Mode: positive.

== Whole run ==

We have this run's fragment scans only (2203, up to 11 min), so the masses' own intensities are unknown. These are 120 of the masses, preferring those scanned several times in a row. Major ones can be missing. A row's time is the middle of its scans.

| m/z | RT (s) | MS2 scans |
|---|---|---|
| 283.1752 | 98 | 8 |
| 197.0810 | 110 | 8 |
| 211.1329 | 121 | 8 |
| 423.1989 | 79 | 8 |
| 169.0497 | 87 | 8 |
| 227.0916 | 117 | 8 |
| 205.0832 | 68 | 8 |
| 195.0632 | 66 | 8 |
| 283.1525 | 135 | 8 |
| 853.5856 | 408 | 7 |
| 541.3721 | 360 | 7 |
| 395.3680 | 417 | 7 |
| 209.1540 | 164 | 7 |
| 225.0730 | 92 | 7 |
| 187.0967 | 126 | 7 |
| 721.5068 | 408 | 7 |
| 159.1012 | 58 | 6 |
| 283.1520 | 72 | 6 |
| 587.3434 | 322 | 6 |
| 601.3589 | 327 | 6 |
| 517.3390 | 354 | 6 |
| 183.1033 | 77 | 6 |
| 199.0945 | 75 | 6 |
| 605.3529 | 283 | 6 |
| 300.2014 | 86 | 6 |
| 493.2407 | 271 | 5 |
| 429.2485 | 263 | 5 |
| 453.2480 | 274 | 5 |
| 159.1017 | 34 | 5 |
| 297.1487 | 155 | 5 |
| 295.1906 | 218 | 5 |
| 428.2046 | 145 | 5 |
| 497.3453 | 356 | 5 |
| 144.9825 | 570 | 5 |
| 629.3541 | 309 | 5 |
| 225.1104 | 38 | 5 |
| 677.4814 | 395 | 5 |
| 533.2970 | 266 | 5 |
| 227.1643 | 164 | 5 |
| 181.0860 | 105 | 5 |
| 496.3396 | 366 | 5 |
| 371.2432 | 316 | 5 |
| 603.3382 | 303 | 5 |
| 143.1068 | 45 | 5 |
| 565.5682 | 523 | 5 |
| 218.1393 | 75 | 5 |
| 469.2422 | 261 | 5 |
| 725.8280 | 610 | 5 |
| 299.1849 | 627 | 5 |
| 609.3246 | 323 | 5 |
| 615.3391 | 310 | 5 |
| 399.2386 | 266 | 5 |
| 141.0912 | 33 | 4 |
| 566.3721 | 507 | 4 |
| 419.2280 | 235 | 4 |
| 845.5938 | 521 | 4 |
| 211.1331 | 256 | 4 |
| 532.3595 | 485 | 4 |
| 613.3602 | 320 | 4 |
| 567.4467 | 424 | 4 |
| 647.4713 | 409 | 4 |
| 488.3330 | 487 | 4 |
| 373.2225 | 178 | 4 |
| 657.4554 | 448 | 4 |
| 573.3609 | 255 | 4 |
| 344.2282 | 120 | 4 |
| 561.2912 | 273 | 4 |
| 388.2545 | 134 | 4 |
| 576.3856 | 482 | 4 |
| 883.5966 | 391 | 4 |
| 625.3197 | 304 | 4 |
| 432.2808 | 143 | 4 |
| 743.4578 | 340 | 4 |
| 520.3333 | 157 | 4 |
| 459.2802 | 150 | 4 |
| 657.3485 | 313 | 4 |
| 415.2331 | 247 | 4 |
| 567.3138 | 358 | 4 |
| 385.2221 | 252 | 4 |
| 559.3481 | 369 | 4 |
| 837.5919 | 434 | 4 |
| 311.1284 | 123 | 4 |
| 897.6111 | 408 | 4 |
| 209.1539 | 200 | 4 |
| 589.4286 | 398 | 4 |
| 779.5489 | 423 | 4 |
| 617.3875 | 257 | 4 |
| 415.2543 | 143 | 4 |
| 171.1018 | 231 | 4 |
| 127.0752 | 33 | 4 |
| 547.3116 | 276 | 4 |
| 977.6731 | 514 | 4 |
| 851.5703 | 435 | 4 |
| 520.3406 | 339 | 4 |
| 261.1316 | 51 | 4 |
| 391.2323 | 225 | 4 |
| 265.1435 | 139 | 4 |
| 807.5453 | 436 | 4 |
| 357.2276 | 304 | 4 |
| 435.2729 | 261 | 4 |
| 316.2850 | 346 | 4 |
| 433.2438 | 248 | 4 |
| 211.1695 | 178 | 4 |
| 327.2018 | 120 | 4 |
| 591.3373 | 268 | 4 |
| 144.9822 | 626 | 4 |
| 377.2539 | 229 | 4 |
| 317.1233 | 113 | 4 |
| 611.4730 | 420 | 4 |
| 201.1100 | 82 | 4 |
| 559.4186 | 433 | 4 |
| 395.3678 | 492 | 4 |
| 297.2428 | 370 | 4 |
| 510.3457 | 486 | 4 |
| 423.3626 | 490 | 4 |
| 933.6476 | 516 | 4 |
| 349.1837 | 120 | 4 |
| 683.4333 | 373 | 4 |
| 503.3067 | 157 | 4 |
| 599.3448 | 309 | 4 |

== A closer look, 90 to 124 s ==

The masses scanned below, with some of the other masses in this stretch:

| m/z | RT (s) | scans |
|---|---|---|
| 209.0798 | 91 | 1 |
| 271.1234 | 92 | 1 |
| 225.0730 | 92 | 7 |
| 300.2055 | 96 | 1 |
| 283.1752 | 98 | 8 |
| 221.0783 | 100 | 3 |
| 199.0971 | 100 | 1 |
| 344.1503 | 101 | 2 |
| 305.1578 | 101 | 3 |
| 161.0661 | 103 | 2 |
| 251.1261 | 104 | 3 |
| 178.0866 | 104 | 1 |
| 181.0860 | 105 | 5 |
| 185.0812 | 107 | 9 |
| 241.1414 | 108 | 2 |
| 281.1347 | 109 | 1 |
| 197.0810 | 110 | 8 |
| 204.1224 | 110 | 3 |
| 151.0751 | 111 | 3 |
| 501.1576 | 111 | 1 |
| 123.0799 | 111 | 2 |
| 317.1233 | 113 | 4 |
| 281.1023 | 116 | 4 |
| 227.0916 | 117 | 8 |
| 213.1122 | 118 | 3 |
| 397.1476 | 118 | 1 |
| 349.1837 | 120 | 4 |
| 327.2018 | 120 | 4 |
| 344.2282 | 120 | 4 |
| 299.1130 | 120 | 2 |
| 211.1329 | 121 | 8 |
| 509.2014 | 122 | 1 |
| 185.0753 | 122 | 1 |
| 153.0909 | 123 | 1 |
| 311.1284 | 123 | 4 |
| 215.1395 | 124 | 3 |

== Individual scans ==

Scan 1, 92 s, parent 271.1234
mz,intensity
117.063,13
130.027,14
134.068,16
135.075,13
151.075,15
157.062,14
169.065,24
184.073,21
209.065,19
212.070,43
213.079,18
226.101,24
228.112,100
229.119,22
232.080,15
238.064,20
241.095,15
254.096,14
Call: Neutral losses: NH3 to 254.096, CH3NO to 226.101. No formula scored well. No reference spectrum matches.

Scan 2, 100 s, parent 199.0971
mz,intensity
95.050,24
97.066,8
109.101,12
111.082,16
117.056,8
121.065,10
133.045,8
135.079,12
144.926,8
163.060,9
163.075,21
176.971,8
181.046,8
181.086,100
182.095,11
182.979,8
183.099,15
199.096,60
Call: Composition C10H15O4+; not identified further.
Peak assignments:
  m/z 199.096 precursor
  m/z 181.086 C10H13O3+ loss of H2O
  m/z 163.075 C10H11O2+ loss of 2 H2O
  m/z 121.065 C8H9O+ loss of C2H6O3
  m/z 109.101 C8H13+ loss of C2H2O4
  m/z 95.050 C6H7O+
Structure candidates for C10H14O4 [M+H]+, most likely first:
  Cephalosporolide F, CC1CCC2(CC3OC(=O)CC3O2)O1: 0.04
  2-(3-carboxy-2-hydroxypropyl)-3-methyl-2-cyclopentenone, CC1=C(CC(O)CC(=O)O)C(=O)CC1: 0.03
  7-Deoxyloganetic acid, CC1CCC2C(C(=O)O)=COC(O)C12: 0.03
  none of these: 0.90

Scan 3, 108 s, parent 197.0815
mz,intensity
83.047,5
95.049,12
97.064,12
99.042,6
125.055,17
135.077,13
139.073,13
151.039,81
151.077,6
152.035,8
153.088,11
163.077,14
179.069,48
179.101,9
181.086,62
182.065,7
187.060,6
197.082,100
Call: Best ion formula, uncertain: C10H13O4+.

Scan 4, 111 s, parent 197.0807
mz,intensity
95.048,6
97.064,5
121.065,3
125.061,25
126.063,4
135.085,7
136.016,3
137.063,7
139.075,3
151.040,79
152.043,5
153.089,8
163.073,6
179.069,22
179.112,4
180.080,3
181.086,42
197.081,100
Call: Ion C10H13O4+, likely [M+H]+ of C10H12O4; structure open. This scan alone may not settle the call.
Peak assignments:
  m/z 197.081 precursor
  m/z 179.069 C10H11O3+ loss of H2O
  m/z 151.040 C8H7O3+ loss of C2H6O
  m/z 139.075 C8H11O2+ loss of C2H2O2
  m/z 121.065 C8H9O+ loss of C2H4O3
  m/z 95.048 C6H7O+

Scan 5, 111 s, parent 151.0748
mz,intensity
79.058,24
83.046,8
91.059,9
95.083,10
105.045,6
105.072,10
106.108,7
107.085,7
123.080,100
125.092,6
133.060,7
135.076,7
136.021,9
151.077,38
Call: Ion C9H11O2+, likely [M+H]+ of C9H10O2; structure open. This scan alone may not settle the call.
Peak assignments:
  m/z 123.080 C8H11O+ loss of CO
  m/z 107.085 C8H11+ loss of CO2

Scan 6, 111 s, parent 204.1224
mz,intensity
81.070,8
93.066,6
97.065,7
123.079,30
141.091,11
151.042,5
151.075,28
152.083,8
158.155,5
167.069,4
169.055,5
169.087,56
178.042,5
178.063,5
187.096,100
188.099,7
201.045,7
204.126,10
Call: Ion C9H18NO4+, likely [M+NH4]+ of C9H14O4; structure open. This scan alone may not settle the call.
Peak assignments:
  m/z 187.096 C9H15O4+ loss of NH3
  m/z 151.075 C9H11O2+ loss of 2 H2O + NH3
  m/z 141.091 C8H13O2+ loss of CH5NO2
  m/z 97.065 C6H9O+
  m/z 81.070 C6H9+
Structure candidates for C9H14O4 [M+NH4]+, most likely first:
  5-(2-Methylpropyl)tetrahydro-2-oxo-3-furancarboxylic acid, CC(C)CC1CC(C(=O)O)C(=O)O1: 0.11
  5-Butyltetrahydro-2-oxo-3-furancarboxylic acid, CCCCC1CC(C(=O)O)C(=O)O1: 0.04
  3-(Carboxymethyl)-2,2-dimethylcyclobutanecarboxylic acid, CC1(C)C(CC(=O)O)CC1C(=O)O: 0.03
  4-butyl-5-oxooxolane-2-carboxylic acid, CCCCC1CC(C(=O)O)OC1=O: 0.03
  none of these: 0.79

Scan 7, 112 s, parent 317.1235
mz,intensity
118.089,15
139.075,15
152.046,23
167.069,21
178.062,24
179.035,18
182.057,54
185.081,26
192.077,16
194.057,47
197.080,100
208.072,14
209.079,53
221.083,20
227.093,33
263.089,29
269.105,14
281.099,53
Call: Best ion formula, uncertain: C14H21O8+.
Peak assignments:
  m/z 208.072 C11H12O4+•
  m/z 197.080 C10H13O4+
  m/z 194.057 C10H10O4+•
  m/z 192.077 C11H12O3+•
  m/z 185.081 C9H13O4+
  m/z 182.057 C9H10O4+•
  m/z 178.062 C10H10O3+•
  m/z 152.046 C8H8O3+•
  m/z 139.075 C8H11O2+

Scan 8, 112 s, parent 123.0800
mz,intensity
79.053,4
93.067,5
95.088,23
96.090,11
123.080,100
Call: Composition C8H11O+; not identified further. This scan alone may not settle the call.

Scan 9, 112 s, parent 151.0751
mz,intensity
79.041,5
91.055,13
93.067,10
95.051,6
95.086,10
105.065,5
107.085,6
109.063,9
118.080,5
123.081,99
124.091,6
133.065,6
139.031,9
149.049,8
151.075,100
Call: Elutes with scan 6, and together they fit one molecule, C9H14O4, as [M+NH4]+ there and [M+H-2H2O]+ here. That would make the ion C9H11O2+.
Peak assignments:
  m/z 151.075 precursor
  m/z 133.065 C9H9O+ loss of H2O
  m/z 123.081 C8H11O+ loss of CO
  m/z 107.085 C8H11+ loss of CO2
  m/z 95.086 C7H11+ loss of C2O2
  m/z 91.055 C7H7+ loss of C2H4O2
Structure candidates for C9H10O2 [M+H]+, most likely first:
  3-methyl-5,6-dihydro-4H-1-benzofuran-2-one, CC1=C2CCCC=C2OC1=O: 0.11
  none of these: 0.89

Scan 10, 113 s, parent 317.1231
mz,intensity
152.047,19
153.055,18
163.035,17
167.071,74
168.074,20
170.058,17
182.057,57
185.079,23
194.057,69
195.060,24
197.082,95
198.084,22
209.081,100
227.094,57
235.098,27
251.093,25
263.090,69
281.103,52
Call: Composition C14H21O8+; not identified further. This scan alone may not settle the call.

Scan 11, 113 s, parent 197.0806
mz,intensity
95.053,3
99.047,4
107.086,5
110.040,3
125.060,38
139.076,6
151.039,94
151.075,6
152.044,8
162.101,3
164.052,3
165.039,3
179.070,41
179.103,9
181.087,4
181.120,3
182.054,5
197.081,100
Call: Ion C10H13O4+, likely [M+H]+ of C10H12O4; structure open. This scan alone may not settle the call.
Peak assignments:
  m/z 197.081 precursor
  m/z 179.070 C10H11O3+ loss of H2O
  m/z 151.075 C9H11O2+ loss of CH2O2
  m/z 151.039 C8H7O3+ loss of C2H6O
  m/z 139.076 C8H11O2+ loss of C2H2O2
  m/z 125.060 C7H9O2+ loss of C3H4O2
  m/z 107.086 C8H11+ loss of C2H2O4
Structure candidates for C10H12O4 [M+H]+, most likely first:
  beta-Hydroxypropiovanillone, COc1cc(C(=O)CCO)ccc1O: 0.31
  Ethyl vanillate, CCOC(=O)c1ccc(O)c(OC)c1: 0.07
  2,4'-dihydroxy-3'-methoxypropiophenone, COc1cc(C(=O)C(C)O)ccc1O: 0.03
  none of these: 0.59

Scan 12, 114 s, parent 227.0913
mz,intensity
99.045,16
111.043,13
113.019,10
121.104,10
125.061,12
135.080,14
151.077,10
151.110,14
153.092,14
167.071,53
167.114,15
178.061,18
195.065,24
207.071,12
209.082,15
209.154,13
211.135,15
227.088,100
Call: Neutral losses: H2O to 209.082, CH4O to 195.065, C2H4O2 to 167.071. Low-mass fragments fit 135.080 C9H11O+. No formula scored well. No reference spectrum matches.

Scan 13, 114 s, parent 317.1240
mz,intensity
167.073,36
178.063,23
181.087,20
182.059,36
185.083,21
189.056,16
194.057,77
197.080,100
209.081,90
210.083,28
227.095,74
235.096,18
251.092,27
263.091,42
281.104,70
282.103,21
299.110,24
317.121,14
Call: Composition C14H21O8+; not identified further. This scan alone may not settle the call.

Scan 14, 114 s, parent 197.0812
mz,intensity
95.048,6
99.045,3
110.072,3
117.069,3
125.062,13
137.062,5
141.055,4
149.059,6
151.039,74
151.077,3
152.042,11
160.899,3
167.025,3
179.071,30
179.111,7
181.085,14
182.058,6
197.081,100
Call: Ion C10H13O4+, likely [M+H]+ of C10H12O4; structure open. This scan alone may not settle the call.
Peak assignments:
  m/z 197.081 precursor
  m/z 151.039 C8H7O3+ loss of C2H6O
  m/z 149.059 C9H9O2+ loss of CH4O2
  m/z 141.055 C7H9O3+ loss of C3H4O
  m/z 117.069 C9H9+ loss of CH4O4
  m/z 99.045 C5H7O2+ loss of C5H6O2
Structure candidates for C10H12O4 [M+H]+, most likely first:
  beta-Hydroxypropiovanillone, COc1cc(C(=O)CCO)ccc1O: 0.31
  Ethyl vanillate, CCOC(=O)c1ccc(O)c(OC)c1: 0.07
  2,4'-dihydroxy-3'-methoxypropiophenone, COc1cc(C(=O)C(C)O)ccc1O: 0.03
  none of these: 0.59

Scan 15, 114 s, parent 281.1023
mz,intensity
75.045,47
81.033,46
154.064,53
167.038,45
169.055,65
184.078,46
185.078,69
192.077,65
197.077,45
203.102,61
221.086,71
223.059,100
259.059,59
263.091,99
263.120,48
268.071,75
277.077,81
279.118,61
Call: Best ion formula, uncertain: C14H17O6+. Much of the strong signal is not assigned to this ion.

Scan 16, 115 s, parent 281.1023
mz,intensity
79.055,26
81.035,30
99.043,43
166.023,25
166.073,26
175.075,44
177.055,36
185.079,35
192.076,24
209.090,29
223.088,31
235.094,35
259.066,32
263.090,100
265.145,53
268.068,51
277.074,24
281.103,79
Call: Best ion formula, uncertain: C14H17O6+.

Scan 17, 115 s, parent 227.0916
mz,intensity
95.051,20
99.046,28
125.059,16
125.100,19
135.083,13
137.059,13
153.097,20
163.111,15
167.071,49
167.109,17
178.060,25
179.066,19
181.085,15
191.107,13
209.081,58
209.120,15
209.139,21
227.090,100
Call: Composition C11H15O5+; not identified further.

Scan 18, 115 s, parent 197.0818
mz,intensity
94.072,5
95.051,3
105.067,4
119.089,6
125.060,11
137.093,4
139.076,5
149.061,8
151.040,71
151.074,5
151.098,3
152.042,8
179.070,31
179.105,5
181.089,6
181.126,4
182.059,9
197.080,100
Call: Best ion formula, uncertain: C10H13O4+. This scan alone may not settle the call.

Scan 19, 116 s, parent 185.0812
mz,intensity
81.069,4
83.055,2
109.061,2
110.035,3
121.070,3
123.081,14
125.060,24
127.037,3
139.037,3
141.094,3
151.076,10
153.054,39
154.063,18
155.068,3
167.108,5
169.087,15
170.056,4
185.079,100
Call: Ion C9H13O4+, likely [M+H]+ of C9H12O4; structure open. This scan alone may not settle the call.
Peak assignments:
  m/z 185.079 precursor
  m/z 154.063 C8H10O3+•
  m/z 153.054 C8H9O3+ loss of CH4O
  m/z 125.060 C7H9O2+ loss of C2H4O2
  m/z 123.081 C8H11O+ loss of CH2O3
  m/z 81.069 C6H9+
Structure candidates for C9H12O4 [M+H]+, most likely first:
  3,4,5-Trimethoxyphenol, COc1cc(O)cc(OC)c1OC: 0.09
  2,4,5-trimethoxyphenol, COc1cc(OC)c(OC)cc1O: 0.03
  none of these: 0.88

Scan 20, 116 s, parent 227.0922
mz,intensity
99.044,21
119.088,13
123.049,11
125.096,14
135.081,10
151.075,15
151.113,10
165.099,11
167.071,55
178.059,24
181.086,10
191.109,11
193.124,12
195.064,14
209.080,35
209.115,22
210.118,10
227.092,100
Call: Composition C11H15O5+; not identified further. This scan alone may not settle the call.

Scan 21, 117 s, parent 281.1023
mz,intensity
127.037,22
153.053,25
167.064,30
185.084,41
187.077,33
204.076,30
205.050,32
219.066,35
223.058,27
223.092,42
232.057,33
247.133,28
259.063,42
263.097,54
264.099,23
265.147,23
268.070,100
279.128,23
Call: Best ion formula, uncertain: C14H17O6+. This scan alone may not settle the call. Much of the strong signal is not assigned to this ion.

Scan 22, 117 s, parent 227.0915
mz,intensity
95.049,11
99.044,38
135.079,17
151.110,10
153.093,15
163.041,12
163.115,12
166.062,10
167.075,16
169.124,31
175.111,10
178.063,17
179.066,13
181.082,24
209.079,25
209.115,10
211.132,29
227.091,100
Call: Composition C11H15O5+; not identified further.

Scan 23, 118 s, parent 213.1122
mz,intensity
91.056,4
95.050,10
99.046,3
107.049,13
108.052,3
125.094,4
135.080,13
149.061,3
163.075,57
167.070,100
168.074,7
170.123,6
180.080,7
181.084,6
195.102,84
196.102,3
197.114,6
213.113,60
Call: [M+H]+ of C11H16O4; best candidate, uncertain: 4-(3-hydroxypropyl)-2,6-dimethoxyphenol, COc1cc(CCCO)cc(OC)c1O. Likely class: Phenols.
Peak assignments:
  m/z 213.113 precursor
  m/z 195.102 C11H15O3+ loss of H2O
  m/z 167.070 C9H11O3+ loss of C2H6O
  m/z 163.075 C10H11O2+
  m/z 135.080 C9H11O+ loss of C2H6O3
  m/z 107.049 C7H7O+
  m/z 95.050 C6H7O+
Structure candidates for C11H16O4 [M+H]+, most likely first:
  4-(3-hydroxypropyl)-2,6-dimethoxyphenol, COc1cc(CCCO)cc(OC)c1O: 0.65
  none of these: 0.35

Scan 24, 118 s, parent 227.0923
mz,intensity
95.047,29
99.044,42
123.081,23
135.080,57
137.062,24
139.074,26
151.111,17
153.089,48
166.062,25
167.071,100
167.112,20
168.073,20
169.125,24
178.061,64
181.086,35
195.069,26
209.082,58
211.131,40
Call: Neutral losses: H2O to 209.082, CH2O2 to 181.086, C2H4O2 to 167.071. Low-mass fragments fit 167.071 C9H11O3+, 151.111 C10H15O+, 135.080 C9H11O+, 123.081 C8H11O+, 99.044 C5H7O2+. No formula scored well. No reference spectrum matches.

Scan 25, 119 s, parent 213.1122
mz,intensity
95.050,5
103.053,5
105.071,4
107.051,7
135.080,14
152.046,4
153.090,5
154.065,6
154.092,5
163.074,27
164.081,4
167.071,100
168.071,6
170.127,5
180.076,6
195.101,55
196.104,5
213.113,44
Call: Composition C11H17O4+; not identified further. This scan alone may not settle the call.

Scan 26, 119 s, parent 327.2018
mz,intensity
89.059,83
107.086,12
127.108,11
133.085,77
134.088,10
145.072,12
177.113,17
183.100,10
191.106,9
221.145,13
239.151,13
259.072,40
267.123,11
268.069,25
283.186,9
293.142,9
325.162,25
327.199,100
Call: [M+H]+ of C14H30O8; best candidate, uncertain: heptaethylene glycol, OCCOCCOCCOCCOCCOCCOCCO.

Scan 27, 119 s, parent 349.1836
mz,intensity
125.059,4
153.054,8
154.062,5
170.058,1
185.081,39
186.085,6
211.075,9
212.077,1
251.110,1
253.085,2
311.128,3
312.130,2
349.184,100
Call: Elutes with scan 26, and the two masses fit one molecule, C14H30O8, as [M+H]+ there and [M+Na]+ here. [M+Na]+ of C14H30O8; best candidate, uncertain: heptaethylene glycol, OCCOCCOCCOCCOCCOCCOCCO. This ion alone may not settle the call.
Peak assignments:
  m/z 349.184 precursor
  m/z 185.081 C9H13O4+
  m/z 154.062 C8H10O3+•
  m/z 153.054 C8H9O3+
  m/z 125.059 C7H9O2+

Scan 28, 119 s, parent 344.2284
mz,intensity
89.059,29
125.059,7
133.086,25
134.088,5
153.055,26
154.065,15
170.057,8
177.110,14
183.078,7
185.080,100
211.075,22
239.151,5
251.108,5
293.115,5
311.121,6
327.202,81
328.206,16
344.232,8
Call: Comes out with scan 26, and the two masses fit one molecule, C14H30O8, as [M+H]+ there and [M+NH4]+ here. [M+NH4]+ of C14H30O8, probably heptaethylene glycol, OCCOCCOCCOCCOCCOCCOCCO. Likely class: Organooxygen compounds.
Peak assignments:
  m/z 327.202 C14H31O8+ loss of NH3
  m/z 185.080 C9H13O4+
  m/z 153.055 C8H9O3+
  m/z 133.086 C6H13O3+ from *CCOCCOCCO
  m/z 125.059 C7H9O2+
  m/z 89.059 C4H9O2+ from *CCOCCO
Structure candidates for C14H30O8 [M+NH4]+, most likely first:
  heptaethylene glycol, OCCOCCOCCOCCOCCOCCOCCO: 0.87
  none of these: 0.13

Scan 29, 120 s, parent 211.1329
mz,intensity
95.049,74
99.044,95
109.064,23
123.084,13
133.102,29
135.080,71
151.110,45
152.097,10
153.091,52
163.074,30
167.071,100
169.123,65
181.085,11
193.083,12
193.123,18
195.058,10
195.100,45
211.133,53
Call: Ion C12H19O3+, likely [M+H]+ of C12H18O3; structure open.
Peak assignments:
  m/z 211.133 precursor
  m/z 195.100 C11H15O3+ loss of CH4
  m/z 193.123 C12H17O2+ loss of H2O
  m/z 169.123 C10H17O2+ loss of C2H2O
  m/z 153.091 C9H13O2+ loss of C3H6O
  m/z 135.080 C9H11O+ loss of C3H8O2
  m/z 133.102 C10H13+ loss of C2H6O3
  m/z 109.064 C7H9O+
  m/z 99.044 C5H7O2+
  m/z 95.049 C6H7O+

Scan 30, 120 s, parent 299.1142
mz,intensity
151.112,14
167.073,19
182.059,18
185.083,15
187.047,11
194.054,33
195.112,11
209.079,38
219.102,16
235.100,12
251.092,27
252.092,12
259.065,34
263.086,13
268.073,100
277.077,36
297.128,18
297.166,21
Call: Low-mass fragments fit 151.112 C10H15O+. No formula scored well. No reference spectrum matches.

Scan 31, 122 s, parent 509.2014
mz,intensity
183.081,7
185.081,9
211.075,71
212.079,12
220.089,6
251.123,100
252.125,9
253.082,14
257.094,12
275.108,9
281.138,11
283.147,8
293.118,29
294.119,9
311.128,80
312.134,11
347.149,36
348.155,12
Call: Ion C25H33O11+, likely [M+H]+ of C25H32O11; structure open.
Peak assignments:
  m/z 347.149 C19H23O6+
  m/z 311.128 C19H19O4+
  m/z 283.147 C22H19+
  m/z 281.138 C15H21O5+
  m/z 211.075 C14H11O2+
  m/z 185.081 C9H13O4+

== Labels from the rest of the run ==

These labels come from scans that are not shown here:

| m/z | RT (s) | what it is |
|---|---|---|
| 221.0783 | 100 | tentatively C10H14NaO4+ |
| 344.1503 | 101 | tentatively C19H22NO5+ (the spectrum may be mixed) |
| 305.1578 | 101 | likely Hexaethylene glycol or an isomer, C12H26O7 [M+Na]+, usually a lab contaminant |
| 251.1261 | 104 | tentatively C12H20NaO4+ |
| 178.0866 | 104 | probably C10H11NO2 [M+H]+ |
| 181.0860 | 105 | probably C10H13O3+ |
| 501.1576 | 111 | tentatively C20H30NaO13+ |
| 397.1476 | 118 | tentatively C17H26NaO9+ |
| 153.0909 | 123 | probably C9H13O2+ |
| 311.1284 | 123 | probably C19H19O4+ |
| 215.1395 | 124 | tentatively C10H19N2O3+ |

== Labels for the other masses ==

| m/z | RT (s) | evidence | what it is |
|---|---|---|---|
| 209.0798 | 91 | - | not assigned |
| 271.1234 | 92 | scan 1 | not assigned |
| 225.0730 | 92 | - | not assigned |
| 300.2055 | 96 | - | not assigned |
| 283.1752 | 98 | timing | probably [M+H]+ of the molecule that gives 305.1578 (likely Hexaethylene glycol or an isomer), usually a lab contaminant |
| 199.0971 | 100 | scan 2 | C10H15O4+ |
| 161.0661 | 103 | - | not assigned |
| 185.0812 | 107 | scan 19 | probably C9H12O4 [M+H]+ |
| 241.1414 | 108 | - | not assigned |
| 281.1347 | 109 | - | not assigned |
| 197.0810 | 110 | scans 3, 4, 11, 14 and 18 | probably C10H12O4 [M+H]+ |
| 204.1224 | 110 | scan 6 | probably C9H14O4 [M+NH4]+ |
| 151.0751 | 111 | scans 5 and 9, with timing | probably [M+H-2H2O]+ of the molecule that gives 204.1224 (C9H14O4) |
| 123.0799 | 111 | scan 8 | probably C8H11O+ |
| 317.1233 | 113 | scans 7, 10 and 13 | tentatively C14H21O8+ |
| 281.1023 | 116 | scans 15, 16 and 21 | tentatively C14H17O6+ (the spectrum may be mixed) |
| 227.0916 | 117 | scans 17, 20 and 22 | probably C11H15O5+ |
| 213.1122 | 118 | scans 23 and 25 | tentatively 4-(3-hydroxypropyl)-2,6-dimethoxyphenol, C11H16O4 [M+H]+ |
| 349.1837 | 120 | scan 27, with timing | probably [M+Na]+ of the molecule that gives 344.2282 (likely heptaethylene glycol), usually a lab contaminant |
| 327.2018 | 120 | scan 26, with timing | probably [M+H]+ of the molecule that gives 344.2282 (likely heptaethylene glycol), usually a lab contaminant |
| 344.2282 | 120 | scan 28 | likely heptaethylene glycol, C14H30O8 [M+NH4]+, usually a lab contaminant |
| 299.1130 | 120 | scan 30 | not assigned |
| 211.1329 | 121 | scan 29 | probably C12H18O3 [M+H]+ |
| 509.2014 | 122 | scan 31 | probably C25H32O11 [M+H]+ |
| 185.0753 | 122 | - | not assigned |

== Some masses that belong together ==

- At 101 s, 2 masses probably come from one molecule, likely Hexaethylene glycol or an isomer (C12H26O7), usually a lab contaminant: 305.1578 [M+Na]+ and 283.1752 [M+H]+.
- At 110 s, 2 masses probably come from one molecule, C9H14O4: 204.1224 [M+NH4]+ and 151.0751 [M+H-2H2O]+.
- At 120 s, 3 masses probably come from one molecule, likely heptaethylene glycol (C14H30O8), usually a lab contaminant: 344.2282 [M+NH4]+, 327.2018 [M+H]+ and 349.1837 [M+Na]+.